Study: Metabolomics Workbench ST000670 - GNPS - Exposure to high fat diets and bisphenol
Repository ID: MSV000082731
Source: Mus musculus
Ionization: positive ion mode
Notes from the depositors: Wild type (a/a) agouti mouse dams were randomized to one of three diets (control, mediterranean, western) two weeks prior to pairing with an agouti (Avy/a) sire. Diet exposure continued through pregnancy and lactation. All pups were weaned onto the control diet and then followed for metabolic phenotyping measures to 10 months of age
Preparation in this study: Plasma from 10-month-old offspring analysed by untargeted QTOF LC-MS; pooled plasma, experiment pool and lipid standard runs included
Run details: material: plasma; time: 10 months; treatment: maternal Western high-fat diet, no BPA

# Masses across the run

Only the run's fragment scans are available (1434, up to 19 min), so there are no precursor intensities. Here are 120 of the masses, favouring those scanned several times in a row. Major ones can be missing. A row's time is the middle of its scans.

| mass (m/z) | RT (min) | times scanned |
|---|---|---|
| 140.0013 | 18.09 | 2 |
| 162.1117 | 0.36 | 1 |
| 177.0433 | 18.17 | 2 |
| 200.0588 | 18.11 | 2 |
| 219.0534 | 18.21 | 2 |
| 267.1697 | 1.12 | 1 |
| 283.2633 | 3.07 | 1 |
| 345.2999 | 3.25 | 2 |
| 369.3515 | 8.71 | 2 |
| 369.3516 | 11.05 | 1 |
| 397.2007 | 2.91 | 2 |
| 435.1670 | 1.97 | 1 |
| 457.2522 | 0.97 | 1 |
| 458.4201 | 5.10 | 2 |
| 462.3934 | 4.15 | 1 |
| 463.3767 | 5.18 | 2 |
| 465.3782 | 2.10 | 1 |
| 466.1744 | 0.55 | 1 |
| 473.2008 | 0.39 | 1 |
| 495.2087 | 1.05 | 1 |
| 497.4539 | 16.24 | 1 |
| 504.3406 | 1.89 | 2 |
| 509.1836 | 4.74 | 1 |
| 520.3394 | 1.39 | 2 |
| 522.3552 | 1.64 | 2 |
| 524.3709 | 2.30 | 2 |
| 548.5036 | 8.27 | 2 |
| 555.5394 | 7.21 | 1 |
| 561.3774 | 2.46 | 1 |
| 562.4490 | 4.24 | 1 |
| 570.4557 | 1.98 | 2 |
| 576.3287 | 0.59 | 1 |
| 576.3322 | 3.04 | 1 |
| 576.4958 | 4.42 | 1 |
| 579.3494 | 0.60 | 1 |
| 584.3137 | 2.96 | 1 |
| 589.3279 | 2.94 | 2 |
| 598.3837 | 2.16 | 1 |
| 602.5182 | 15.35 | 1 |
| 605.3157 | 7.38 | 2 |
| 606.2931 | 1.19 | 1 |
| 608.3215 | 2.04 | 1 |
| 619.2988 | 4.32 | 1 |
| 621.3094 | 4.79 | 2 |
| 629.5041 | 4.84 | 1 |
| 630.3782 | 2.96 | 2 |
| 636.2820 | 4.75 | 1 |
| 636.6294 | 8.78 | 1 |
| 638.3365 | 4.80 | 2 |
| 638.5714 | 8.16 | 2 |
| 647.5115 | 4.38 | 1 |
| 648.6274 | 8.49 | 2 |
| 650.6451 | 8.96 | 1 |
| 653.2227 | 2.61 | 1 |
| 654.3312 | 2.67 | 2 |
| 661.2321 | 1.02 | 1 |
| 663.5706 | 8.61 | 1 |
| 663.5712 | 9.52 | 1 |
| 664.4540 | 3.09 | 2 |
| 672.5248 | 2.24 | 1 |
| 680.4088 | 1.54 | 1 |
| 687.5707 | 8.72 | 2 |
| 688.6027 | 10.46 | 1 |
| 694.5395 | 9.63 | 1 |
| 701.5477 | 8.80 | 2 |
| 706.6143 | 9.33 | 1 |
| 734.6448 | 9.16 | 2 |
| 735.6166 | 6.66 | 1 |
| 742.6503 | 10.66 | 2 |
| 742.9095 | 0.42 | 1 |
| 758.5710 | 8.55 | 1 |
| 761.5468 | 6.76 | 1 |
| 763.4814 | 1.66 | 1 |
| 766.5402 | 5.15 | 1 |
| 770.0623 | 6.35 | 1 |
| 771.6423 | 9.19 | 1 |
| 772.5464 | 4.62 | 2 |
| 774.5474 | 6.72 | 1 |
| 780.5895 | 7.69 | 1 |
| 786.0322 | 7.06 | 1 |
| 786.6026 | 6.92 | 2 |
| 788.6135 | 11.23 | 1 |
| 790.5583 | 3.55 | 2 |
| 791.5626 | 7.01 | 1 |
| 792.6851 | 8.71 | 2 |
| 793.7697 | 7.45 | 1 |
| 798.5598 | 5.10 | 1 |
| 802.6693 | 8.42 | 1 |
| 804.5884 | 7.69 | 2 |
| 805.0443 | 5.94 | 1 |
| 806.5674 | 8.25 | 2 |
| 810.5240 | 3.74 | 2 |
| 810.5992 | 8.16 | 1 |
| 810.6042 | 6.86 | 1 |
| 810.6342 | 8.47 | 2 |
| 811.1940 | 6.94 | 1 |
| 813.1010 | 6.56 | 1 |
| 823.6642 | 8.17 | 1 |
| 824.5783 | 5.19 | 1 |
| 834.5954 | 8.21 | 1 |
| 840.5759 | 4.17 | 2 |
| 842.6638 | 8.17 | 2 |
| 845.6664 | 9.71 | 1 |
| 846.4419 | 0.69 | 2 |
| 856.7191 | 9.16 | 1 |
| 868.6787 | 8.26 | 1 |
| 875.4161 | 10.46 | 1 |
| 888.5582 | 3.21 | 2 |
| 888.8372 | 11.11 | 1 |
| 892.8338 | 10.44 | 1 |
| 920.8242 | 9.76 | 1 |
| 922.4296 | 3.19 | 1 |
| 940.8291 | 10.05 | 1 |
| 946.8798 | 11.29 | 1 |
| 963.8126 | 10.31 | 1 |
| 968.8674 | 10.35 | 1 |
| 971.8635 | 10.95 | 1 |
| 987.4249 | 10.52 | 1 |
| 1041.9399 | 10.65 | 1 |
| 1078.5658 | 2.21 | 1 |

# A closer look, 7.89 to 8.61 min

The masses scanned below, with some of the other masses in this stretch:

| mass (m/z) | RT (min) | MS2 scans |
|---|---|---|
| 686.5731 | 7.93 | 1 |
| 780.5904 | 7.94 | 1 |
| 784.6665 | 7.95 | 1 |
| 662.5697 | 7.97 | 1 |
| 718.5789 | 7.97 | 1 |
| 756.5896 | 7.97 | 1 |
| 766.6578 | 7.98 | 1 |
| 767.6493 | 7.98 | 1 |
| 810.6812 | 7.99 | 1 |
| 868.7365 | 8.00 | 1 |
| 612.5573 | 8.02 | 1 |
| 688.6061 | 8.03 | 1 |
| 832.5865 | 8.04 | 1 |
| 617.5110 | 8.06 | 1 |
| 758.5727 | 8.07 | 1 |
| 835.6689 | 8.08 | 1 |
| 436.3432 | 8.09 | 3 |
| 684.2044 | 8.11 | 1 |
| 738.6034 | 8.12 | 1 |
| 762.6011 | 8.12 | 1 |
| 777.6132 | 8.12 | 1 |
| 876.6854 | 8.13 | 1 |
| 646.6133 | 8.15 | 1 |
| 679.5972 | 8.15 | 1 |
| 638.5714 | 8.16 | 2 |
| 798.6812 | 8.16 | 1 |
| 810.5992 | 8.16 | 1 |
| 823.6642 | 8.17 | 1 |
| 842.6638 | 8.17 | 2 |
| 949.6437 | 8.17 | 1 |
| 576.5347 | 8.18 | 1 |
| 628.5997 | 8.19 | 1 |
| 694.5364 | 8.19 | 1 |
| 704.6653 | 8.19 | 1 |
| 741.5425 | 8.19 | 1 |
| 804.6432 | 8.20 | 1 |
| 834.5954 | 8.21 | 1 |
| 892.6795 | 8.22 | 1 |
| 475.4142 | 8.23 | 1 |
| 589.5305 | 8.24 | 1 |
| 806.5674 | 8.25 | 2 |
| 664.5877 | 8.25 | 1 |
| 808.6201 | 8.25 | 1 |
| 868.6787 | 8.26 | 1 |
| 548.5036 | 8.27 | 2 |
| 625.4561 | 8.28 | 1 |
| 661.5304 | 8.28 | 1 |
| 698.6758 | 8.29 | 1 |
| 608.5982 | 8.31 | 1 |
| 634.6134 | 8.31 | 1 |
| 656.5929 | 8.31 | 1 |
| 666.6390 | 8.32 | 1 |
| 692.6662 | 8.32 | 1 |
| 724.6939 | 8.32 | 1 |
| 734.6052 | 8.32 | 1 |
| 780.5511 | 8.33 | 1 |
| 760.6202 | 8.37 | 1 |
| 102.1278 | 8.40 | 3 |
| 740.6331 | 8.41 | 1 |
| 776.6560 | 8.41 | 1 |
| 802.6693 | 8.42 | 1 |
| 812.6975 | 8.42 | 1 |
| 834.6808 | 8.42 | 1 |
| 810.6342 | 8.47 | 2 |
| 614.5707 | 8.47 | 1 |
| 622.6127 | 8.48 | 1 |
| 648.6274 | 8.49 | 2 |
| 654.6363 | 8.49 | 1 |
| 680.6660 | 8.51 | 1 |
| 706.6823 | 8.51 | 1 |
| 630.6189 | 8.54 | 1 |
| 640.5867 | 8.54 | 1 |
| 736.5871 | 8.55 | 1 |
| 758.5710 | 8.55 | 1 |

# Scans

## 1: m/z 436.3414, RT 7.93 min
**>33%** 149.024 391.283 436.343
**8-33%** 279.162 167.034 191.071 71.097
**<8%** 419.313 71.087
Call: Ion C26H46NO4+, likely [M+NH4]+ of C26H42O4; structure open. Class: Benzene and substituted derivatives.
Fragment ions:
- 149.024 = C8H5O3+
- 167.034 = C8H7O4+
- 191.071 = C11H11O3+
- 391.283 = C24H39O4+ loss of C2H7N
- 436.343 = C26H46NO4+ precursor

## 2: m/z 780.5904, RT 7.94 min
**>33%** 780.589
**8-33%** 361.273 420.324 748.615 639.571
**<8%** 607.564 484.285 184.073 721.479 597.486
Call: Composition C45H83NO7P+; not identified further. Class: Glycerophospholipids.
Fragment ions:
- 361.273 = C23H37O3+
- 420.324 = C22H47NO4P+
- 484.285 = C25H43NO6P+
- 607.564 = C39H75O4+
- 639.571 = C43H75O3+
- 780.589 = C45H83NO7P+ precursor

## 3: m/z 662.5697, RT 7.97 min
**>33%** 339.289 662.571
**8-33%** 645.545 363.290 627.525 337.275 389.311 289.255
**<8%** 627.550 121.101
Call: Composition C41H76NO5+; not identified further. Class: Glycerolipids.
Fragment ions:
- 121.101 = C9H13+
- 337.275 = C21H37O3+
- 339.289 = C21H39O3+
- 363.290 = C23H39O3+
- 645.545 = C41H73O5+ loss of NH3
- 662.571 = C41H76NO5+ precursor

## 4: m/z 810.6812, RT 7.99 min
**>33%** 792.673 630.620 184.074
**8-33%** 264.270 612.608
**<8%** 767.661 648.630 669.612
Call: [M+H]+ of C48H91NO8. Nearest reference: HexCer 18:1;O2/24:1; the fit is partial.
Fragment ions:
- 264.270 = C18H34N+
- 612.608 = C42H78NO+
- 630.620 = C42H80NO2+
- 792.673 = C48H90NO7+ loss of H2O

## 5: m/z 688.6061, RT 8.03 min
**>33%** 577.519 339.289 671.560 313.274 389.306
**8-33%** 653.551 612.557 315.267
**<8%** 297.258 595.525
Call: Ion formula probably C47H78NO2+. This spectrum alone may not be enough to confirm it.

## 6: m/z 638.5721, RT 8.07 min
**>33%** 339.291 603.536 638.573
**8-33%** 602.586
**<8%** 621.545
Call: The fragments point to diacylglycerol: DG 18:1_18:1, C39H72O5, [M+NH4]+.
Fragment ions:
- 339.291 = C21H39O3+
- 603.536 = C39H71O4+ loss of H2O + NH3
- 621.545 = C39H73O5+ loss of NH3
- 638.573 = C39H76NO5+ precursor

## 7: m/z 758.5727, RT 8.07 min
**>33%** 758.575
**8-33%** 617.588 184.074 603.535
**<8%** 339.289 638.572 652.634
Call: Lipid: PC 34:2 (C42H80NO8P, [M+H]+).
Fragment ions:
- 339.289 = C21H39O3+
- 603.535 = C39H71O4+
- 617.588 = C41H77O3+
- 638.572 = C39H76NO5+
- 758.575 = C42H81NO8P+ precursor

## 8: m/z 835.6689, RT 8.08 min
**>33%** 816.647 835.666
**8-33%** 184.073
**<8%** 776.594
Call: Likely the lipid SM 42:2;O2 (C47H93N2O6P, [M+Na]+).
Fragment ions:
- 776.594 = C44H84NNaO6P+ loss of C3H9N
- 835.666 = C47H93N2NaO6P+ precursor

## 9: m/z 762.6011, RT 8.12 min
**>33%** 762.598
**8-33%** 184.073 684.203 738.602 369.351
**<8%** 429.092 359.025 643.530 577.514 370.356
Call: Fragments are those of a phosphatidylcholine. Mass fits PC 34:0, C42H84NO8P, as [M+H]+. Only the total of carbons and double bonds is known.
Fragment ions:
- 369.351 = C27H45+
- 643.530 = C41H71O5+
- 762.598 = C42H85NO8P+ precursor

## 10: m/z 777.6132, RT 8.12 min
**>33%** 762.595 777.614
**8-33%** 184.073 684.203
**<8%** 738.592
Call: Ion formula probably C42H86N2O8P+.

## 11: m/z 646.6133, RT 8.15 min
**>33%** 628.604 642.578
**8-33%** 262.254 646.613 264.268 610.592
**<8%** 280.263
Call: Ion C42H80NO3+, likely [M+H]+ of C42H79NO3; structure open.
Fragment ions:
- 262.254 = C18H32N+
- 264.268 = C18H34N+
- 280.263 = C18H34NO+
- 610.592 = C42H76NO+ loss of 2 H2O
- 628.604 = C42H78NO2+ loss of H2O
- 646.613 = C42H80NO3+ precursor

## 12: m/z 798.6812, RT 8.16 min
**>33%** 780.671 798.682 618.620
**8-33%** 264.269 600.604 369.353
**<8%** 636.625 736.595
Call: Ion C47H92NO8+, likely [M+H]+ of C47H91NO8; structure open. Class: Sphingolipids.
Fragment ions:
- 264.269 = C18H34N+
- 369.353 = C27H45+
- 618.620 = C41H80NO2+
- 780.671 = C47H90NO7+ loss of H2O
- 798.682 = C47H92NO8+ precursor

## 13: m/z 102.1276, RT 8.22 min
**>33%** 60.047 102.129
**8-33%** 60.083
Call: Ion formula probably C6H16N+.

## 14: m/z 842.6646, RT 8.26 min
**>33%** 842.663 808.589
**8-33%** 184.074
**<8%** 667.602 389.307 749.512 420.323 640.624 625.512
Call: Ion formula probably C48H93NO8P+.

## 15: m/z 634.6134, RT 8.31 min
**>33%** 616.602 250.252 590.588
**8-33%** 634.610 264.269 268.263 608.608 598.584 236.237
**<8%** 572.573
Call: Composition C41H80NO3+; not identified further. Class: Sphingolipids.
Fragment ions:
- 236.237 = C16H30N+
- 250.252 = C17H32N+
- 264.269 = C18H34N+
- 268.263 = C17H34NO+
- 590.588 = C39H76NO2+ loss of C2H4O
- 616.602 = C41H78NO2+ loss of H2O
- 634.610 = C41H80NO3+ precursor

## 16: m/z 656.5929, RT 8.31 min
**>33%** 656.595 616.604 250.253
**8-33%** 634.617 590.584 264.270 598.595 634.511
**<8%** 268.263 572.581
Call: A weak lead: Cer 41:2;O2, C41H79NO3, [M+Na]+. This ion alone may not settle the call.
Fragment ions:
- 250.253 = C17H32N+
- 264.270 = C18H34N+
- 268.263 = C17H34NO+
- 572.581 = C39H74NO+ loss of C2H5NaO2
- 590.584 = C37H77NNaO2+ loss of C4H2O
- 656.595 = C41H79NNaO3+ precursor

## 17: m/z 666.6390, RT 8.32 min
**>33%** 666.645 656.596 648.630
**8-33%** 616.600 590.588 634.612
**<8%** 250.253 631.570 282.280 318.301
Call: Composition C42H84NO4+; not identified further. A better scan would help confirm this.

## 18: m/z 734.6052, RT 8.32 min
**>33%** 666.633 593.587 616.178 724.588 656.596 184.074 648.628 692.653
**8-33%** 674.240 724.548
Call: Ion formula probably C41H85NO7P+.

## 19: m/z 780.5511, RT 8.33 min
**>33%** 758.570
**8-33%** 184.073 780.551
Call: Ion formula probably C42H80NNaO8P+. A better scan would help confirm this. Much of the strong signal is not assigned to this ion.

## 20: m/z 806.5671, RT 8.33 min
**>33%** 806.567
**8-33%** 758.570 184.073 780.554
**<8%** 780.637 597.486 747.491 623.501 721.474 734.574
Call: Ion formula probably C46H81NO8P+. A better scan would help confirm this.
Fragment ions:
- 780.554 = C44H79NO8P+ loss of C2H2
- 806.567 = C46H81NO8P+ precursor

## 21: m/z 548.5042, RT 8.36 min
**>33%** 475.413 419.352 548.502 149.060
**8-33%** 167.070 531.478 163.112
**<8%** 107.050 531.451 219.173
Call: [M+NH4]+ of C35H62O3; probably Irganox 1076, CCCCCCCCCCCCCCCCCCOC(=O)CCc1cc(C(C)(C)C)c(O)c(C(C)(C)C)c1 or a near isomer. Class: Fatty Acyls.
Fragment ions:
- 107.050 = C7H7O+
- 149.060 = C9H9O2+
- 163.112 = C11H15O+
- 167.070 = C9H11O3+
- 219.173 = C15H23O+
- 419.352 = C27H47O3+
- 475.413 = C31H55O3+ loss of C4H11N
- 531.478 = C35H63O3+ loss of NH3
- 548.502 = C35H66NO3+ precursor

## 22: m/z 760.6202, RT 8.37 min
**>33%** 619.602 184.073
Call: Composition C43H87NO7P+; not identified further. Class: Glycerophospholipids.
Fragment ions:
- 619.602 = C41H79O3+

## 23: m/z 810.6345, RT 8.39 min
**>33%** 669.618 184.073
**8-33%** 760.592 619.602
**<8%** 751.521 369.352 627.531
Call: Composition C47H89NO7P+; not identified further. Class: Glycerophospholipids. A better scan would help confirm this.
Fragment ions:
- 369.352 = C27H45+
- 619.602 = C41H79O3+
- 669.618 = C45H81O3+

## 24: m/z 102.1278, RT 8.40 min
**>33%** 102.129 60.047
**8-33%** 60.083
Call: Ion formula probably C6H16N+.

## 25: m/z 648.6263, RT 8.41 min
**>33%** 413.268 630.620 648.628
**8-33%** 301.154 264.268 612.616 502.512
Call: Ion formula probably C42H82NO3+.

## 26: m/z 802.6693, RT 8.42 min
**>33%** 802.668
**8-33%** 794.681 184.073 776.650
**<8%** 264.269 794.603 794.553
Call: ether phosphatidylcholine; PC O-38:1; C46H92NO7P; [M+H]+. Only the total of carbons and double bonds is known.
Fragment ions:
- 264.269 = C18H34N+
- 776.650 = C44H91NO7P+ loss of C2H2
- 802.668 = C46H93NO7P+ precursor

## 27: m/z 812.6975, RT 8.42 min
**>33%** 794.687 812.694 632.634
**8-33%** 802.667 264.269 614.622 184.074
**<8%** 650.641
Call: Ion C48H94NO8+, likely [M+H]+ of C48H93NO8; structure open. Class: Sphingolipids.
Fragment ions:
- 264.269 = C18H34N+
- 614.622 = C42H80NO+
- 632.634 = C42H82NO2+
- 794.687 = C48H92NO7+ loss of H2O
- 812.694 = C48H94NO8+ precursor

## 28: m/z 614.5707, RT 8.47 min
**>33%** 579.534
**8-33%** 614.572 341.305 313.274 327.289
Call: Ion formula probably C37H76NO5+.
Fragment ions:
- 313.274 = C19H37O3+
- 327.289 = C20H39O3+
- 341.305 = C21H41O3+
- 579.534 = C37H71O4+ loss of H2O + NH3
- 614.572 = C37H76NO5+ precursor

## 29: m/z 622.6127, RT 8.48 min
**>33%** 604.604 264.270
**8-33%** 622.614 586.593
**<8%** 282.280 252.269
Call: The fragments point to ceramide: Cer 18:1;O2/22:0, C40H79NO3, [M+H]+. Double-bond positions are not determined.
Fragment ions:
- 252.269 = C17H34N+
- 264.270 = C18H34N+
- 282.280 = C18H36NO+
- 586.593 = C40H76NO+ loss of 2 H2O
- 604.604 = C40H78NO2+ loss of H2O
- 622.614 = C40H80NO3+ precursor

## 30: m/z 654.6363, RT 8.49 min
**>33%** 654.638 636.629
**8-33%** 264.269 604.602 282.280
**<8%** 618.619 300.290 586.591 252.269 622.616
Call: Likely the lipid Cer 41:0;O3 (C41H83NO4, [M+H]+).
Fragment ions:
- 252.269 = C17H34N+
- 264.269 = C18H34N+
- 282.280 = C18H36NO+
- 300.290 = C18H38NO2+
- 586.591 = C40H76NO+
- 604.602 = C40H78NO2+
- 618.619 = C41H80NO2+ loss of 2 H2O
- 622.616 = C40H80NO3+ loss of CH4O
- 636.629 = C41H82NO3+ loss of H2O
- 654.638 = C41H84NO4+ precursor

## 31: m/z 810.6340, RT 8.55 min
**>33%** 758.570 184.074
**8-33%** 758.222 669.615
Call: Ion formula probably C47H89NO7P+.

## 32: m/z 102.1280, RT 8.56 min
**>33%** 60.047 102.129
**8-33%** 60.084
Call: Ion formula probably C6H16N+. Much of the strong signal is not assigned to this ion.

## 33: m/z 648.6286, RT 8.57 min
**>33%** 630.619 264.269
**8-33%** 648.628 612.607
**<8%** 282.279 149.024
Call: ceramide; Cer 18:1;O2/24:1; C42H81NO3; [M+H]+.
Fragment ions:
- 264.269 = C18H34N+
- 282.279 = C18H36NO+
- 612.607 = C42H78NO+ loss of 2 H2O
- 630.619 = C42H80NO2+ loss of H2O
- 648.628 = C42H82NO3+ precursor

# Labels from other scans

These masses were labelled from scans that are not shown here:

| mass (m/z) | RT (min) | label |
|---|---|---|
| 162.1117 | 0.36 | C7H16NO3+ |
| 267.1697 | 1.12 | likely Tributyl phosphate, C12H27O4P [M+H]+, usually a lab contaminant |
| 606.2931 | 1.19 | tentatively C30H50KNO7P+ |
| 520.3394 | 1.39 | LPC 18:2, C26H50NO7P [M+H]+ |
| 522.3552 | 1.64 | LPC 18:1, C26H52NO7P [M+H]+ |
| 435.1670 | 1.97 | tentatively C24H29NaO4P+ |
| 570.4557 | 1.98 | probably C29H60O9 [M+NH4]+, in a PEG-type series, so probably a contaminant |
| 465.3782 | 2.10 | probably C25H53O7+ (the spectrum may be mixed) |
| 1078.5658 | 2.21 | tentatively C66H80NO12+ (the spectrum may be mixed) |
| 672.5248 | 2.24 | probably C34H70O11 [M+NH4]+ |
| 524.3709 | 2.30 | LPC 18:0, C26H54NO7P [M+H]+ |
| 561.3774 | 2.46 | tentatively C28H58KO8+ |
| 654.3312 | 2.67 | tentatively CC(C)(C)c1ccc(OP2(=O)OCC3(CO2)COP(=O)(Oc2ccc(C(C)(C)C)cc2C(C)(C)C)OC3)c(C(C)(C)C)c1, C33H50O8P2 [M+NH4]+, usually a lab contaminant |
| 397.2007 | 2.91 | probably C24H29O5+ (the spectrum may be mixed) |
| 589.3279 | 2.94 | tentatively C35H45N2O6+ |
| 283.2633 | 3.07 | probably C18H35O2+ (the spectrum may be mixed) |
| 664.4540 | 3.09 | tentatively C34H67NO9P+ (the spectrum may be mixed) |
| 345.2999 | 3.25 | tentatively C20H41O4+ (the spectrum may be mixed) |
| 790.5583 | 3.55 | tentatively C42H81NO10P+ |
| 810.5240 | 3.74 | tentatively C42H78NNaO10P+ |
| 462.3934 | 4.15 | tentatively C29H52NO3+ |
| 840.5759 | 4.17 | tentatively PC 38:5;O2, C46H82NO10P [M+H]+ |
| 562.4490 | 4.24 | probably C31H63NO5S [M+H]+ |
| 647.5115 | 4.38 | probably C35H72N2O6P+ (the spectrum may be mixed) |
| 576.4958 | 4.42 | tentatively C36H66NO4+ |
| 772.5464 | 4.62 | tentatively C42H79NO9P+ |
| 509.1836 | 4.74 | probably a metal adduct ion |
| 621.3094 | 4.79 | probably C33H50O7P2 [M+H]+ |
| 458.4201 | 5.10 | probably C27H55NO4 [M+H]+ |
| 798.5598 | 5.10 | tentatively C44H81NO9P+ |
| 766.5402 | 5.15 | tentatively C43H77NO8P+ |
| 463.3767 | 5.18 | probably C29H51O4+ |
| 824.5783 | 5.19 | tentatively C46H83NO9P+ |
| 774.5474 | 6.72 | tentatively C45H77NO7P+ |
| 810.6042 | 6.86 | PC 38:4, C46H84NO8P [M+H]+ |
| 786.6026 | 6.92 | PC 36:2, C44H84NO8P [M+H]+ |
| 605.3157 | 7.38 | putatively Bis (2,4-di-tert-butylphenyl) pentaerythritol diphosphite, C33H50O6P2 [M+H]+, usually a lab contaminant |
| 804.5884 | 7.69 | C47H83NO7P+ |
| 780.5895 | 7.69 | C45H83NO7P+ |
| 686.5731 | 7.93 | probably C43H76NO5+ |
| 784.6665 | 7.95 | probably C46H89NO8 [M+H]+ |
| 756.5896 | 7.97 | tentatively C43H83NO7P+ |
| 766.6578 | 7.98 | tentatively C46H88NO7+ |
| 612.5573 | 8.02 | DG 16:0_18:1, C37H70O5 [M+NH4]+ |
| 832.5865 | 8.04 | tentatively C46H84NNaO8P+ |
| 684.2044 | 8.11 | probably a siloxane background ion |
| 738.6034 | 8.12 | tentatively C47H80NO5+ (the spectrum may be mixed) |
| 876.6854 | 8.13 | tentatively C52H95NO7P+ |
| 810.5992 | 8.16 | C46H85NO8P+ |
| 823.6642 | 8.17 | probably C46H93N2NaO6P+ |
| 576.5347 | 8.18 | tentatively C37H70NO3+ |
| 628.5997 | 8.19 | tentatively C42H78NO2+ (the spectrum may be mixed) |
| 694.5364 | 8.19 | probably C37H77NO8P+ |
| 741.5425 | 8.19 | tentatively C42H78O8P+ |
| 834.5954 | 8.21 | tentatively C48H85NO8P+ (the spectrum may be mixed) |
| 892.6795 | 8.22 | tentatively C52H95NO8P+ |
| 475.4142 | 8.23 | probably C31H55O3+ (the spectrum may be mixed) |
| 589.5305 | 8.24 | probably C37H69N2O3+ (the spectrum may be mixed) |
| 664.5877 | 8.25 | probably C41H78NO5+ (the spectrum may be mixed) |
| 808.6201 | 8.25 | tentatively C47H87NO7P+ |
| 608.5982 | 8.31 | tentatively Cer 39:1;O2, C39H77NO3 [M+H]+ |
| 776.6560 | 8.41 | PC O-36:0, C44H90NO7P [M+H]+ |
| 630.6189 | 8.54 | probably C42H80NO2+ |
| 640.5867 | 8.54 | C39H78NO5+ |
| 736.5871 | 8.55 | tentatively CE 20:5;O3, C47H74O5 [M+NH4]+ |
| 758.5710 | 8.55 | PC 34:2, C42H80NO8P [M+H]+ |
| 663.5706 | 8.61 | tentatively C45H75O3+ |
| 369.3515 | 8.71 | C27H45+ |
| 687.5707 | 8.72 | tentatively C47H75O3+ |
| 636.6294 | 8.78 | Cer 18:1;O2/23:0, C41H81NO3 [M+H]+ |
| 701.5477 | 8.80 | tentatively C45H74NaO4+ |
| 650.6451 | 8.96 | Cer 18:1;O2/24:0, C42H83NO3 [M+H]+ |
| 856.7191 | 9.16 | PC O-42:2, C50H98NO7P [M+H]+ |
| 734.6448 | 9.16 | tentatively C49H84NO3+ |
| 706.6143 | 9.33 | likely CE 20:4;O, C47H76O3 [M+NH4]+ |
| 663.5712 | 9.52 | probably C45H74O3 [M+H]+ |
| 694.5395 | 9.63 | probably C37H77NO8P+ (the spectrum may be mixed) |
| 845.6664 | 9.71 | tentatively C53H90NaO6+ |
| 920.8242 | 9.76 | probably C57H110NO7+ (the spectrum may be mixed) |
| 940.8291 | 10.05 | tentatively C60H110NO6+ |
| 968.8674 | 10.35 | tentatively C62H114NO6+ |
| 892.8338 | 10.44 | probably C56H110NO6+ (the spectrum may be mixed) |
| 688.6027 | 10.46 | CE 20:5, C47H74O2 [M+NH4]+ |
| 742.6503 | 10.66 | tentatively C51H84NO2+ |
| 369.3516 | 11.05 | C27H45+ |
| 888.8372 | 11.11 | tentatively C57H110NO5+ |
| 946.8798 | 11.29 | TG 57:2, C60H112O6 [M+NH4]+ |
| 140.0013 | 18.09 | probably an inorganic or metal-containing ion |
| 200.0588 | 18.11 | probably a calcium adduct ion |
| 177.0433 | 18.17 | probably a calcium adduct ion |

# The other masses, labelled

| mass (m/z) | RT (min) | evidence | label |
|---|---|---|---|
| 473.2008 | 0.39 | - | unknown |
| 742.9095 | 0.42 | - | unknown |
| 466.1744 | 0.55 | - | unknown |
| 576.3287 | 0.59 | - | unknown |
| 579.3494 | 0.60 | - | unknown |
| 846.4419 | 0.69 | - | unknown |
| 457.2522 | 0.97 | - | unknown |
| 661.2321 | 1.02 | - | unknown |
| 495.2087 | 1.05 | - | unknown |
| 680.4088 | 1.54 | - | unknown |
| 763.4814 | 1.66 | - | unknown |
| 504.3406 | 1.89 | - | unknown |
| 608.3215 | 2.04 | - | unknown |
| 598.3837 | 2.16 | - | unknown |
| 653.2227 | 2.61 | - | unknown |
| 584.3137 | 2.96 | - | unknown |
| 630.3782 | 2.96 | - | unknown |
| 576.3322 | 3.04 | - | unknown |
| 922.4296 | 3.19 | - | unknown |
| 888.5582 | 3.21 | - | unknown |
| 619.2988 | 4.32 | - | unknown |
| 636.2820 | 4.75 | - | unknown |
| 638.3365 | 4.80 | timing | probably [M+NH4]+ of the molecule that gives 621.3094 (C33H50O7P2) |
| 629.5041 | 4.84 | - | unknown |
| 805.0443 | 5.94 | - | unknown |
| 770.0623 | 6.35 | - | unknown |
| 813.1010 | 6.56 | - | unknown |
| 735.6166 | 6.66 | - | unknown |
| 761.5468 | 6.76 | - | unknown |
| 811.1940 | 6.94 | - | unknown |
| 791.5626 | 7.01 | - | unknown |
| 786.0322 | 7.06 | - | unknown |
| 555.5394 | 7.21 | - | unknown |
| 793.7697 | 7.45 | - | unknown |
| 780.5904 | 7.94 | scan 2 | C45H83NO7P+ |
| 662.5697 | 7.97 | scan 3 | C41H76NO5+ |
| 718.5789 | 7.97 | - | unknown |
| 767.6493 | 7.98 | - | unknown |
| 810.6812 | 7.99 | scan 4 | tentatively HexCer 18:1;O2/24:1 or an isomer, C48H91NO8 [M+H]+ |
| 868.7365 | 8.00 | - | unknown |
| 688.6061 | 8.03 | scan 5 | tentatively C47H78NO2+ |
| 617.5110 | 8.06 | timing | probably [M+Na]+ of the molecule that gives 612.5573 (DG 16:0_18:1) |
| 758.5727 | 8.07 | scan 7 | PC 34:2, C42H80NO8P [M+H]+ |
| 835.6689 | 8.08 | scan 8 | likely SM 42:2;O2, C47H93N2O6P [M+Na]+ |
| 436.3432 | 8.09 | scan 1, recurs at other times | probably C26H42O4 [M+NH4]+ (perhaps background, or a peak's tail) |
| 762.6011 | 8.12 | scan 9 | PC 34:0, C42H84NO8P [M+H]+ |
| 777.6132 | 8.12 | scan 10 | tentatively C42H86N2O8P+ |
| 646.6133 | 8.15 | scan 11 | probably C42H79NO3 [M+H]+ |
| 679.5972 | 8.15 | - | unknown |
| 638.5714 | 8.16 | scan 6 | DG 18:1_18:1, C39H72O5 [M+NH4]+ |
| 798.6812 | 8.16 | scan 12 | probably C47H91NO8 [M+H]+ |
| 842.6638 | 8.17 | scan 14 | tentatively C48H93NO8P+ |
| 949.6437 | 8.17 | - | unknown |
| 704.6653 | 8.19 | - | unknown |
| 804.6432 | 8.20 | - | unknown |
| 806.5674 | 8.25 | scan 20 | tentatively C46H81NO8P+ |
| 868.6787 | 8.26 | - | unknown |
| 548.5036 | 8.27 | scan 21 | likely Irganox 1076 or an isomer, C35H62O3 [M+NH4]+, usually a lab contaminant |
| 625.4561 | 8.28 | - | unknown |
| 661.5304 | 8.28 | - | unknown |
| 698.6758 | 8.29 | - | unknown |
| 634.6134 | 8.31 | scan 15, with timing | probably [M+H]+ of the molecule that gives 656.5929 (tentatively Cer 41:2;O2) |
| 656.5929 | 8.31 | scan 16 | tentatively Cer 41:2;O2, C41H79NO3 [M+Na]+ |
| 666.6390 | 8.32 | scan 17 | probably C42H84NO4+ |
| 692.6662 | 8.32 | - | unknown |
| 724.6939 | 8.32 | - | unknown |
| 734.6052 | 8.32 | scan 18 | tentatively C41H85NO7P+ |
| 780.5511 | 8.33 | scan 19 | tentatively C42H80NNaO8P+ (the spectrum may be mixed) |
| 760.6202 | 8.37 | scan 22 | C43H87NO7P+ |
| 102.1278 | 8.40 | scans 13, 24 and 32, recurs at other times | tentatively C6H16N+ (perhaps background, or a peak's tail) |
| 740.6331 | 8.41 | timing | probably [M+H-2H2O]+ of the molecule that gives 776.6560 (PC O-36:0) |
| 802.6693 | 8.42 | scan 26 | PC O-38:1, C46H92NO7P [M+H]+ |
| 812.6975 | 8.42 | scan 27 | probably C48H93NO8 [M+H]+ |
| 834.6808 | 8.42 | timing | probably [M+Na]+ of the molecule that gives 812.6975 (C48H93NO8) |
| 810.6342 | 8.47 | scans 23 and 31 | probably C47H89NO7P+ |
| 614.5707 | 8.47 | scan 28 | tentatively C37H76NO5+ |
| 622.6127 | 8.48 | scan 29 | Cer 18:1;O2/22:0, C40H79NO3 [M+H]+ |
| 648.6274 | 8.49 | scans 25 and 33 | Cer 18:1;O2/24:1, C42H81NO3 [M+H]+ |
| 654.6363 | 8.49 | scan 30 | likely Cer 41:0;O3, C41H83NO4 [M+H]+ |
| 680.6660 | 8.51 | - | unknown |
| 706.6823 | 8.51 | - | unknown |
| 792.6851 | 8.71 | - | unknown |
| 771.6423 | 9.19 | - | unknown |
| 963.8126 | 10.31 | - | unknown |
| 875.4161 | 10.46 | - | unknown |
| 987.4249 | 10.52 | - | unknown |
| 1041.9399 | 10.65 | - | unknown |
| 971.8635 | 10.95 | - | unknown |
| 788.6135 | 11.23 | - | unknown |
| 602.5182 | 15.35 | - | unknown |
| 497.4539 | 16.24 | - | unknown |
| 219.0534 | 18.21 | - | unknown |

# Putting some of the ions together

- At 4.79 min, 2 masses probably come from one molecule, C33H50O7P2: 621.3094 [M+H]+ and 638.3365 [M+NH4]+.
- At 8.02 min, 2 masses probably come from one molecule, DG 16:0_18:1 (C37H70O5): 612.5573 [M+NH4]+ and 617.5110 [M+Na]+.
- At 8.31 min, 2 masses probably come from one molecule, tentatively Cer 41:2;O2 (C41H79NO3): 656.5929 [M+Na]+ and 634.6134 [M+H]+.
- At 8.41 min, 2 masses probably come from one molecule, PC O-36:0 (C44H90NO7P): 776.6560 [M+H]+ and 740.6331 [M+H-2H2O]+.
- At 8.42 min, 2 masses probably come from one molecule, C48H93NO8: 812.6975 [M+H]+ and 834.6808 [M+Na]+.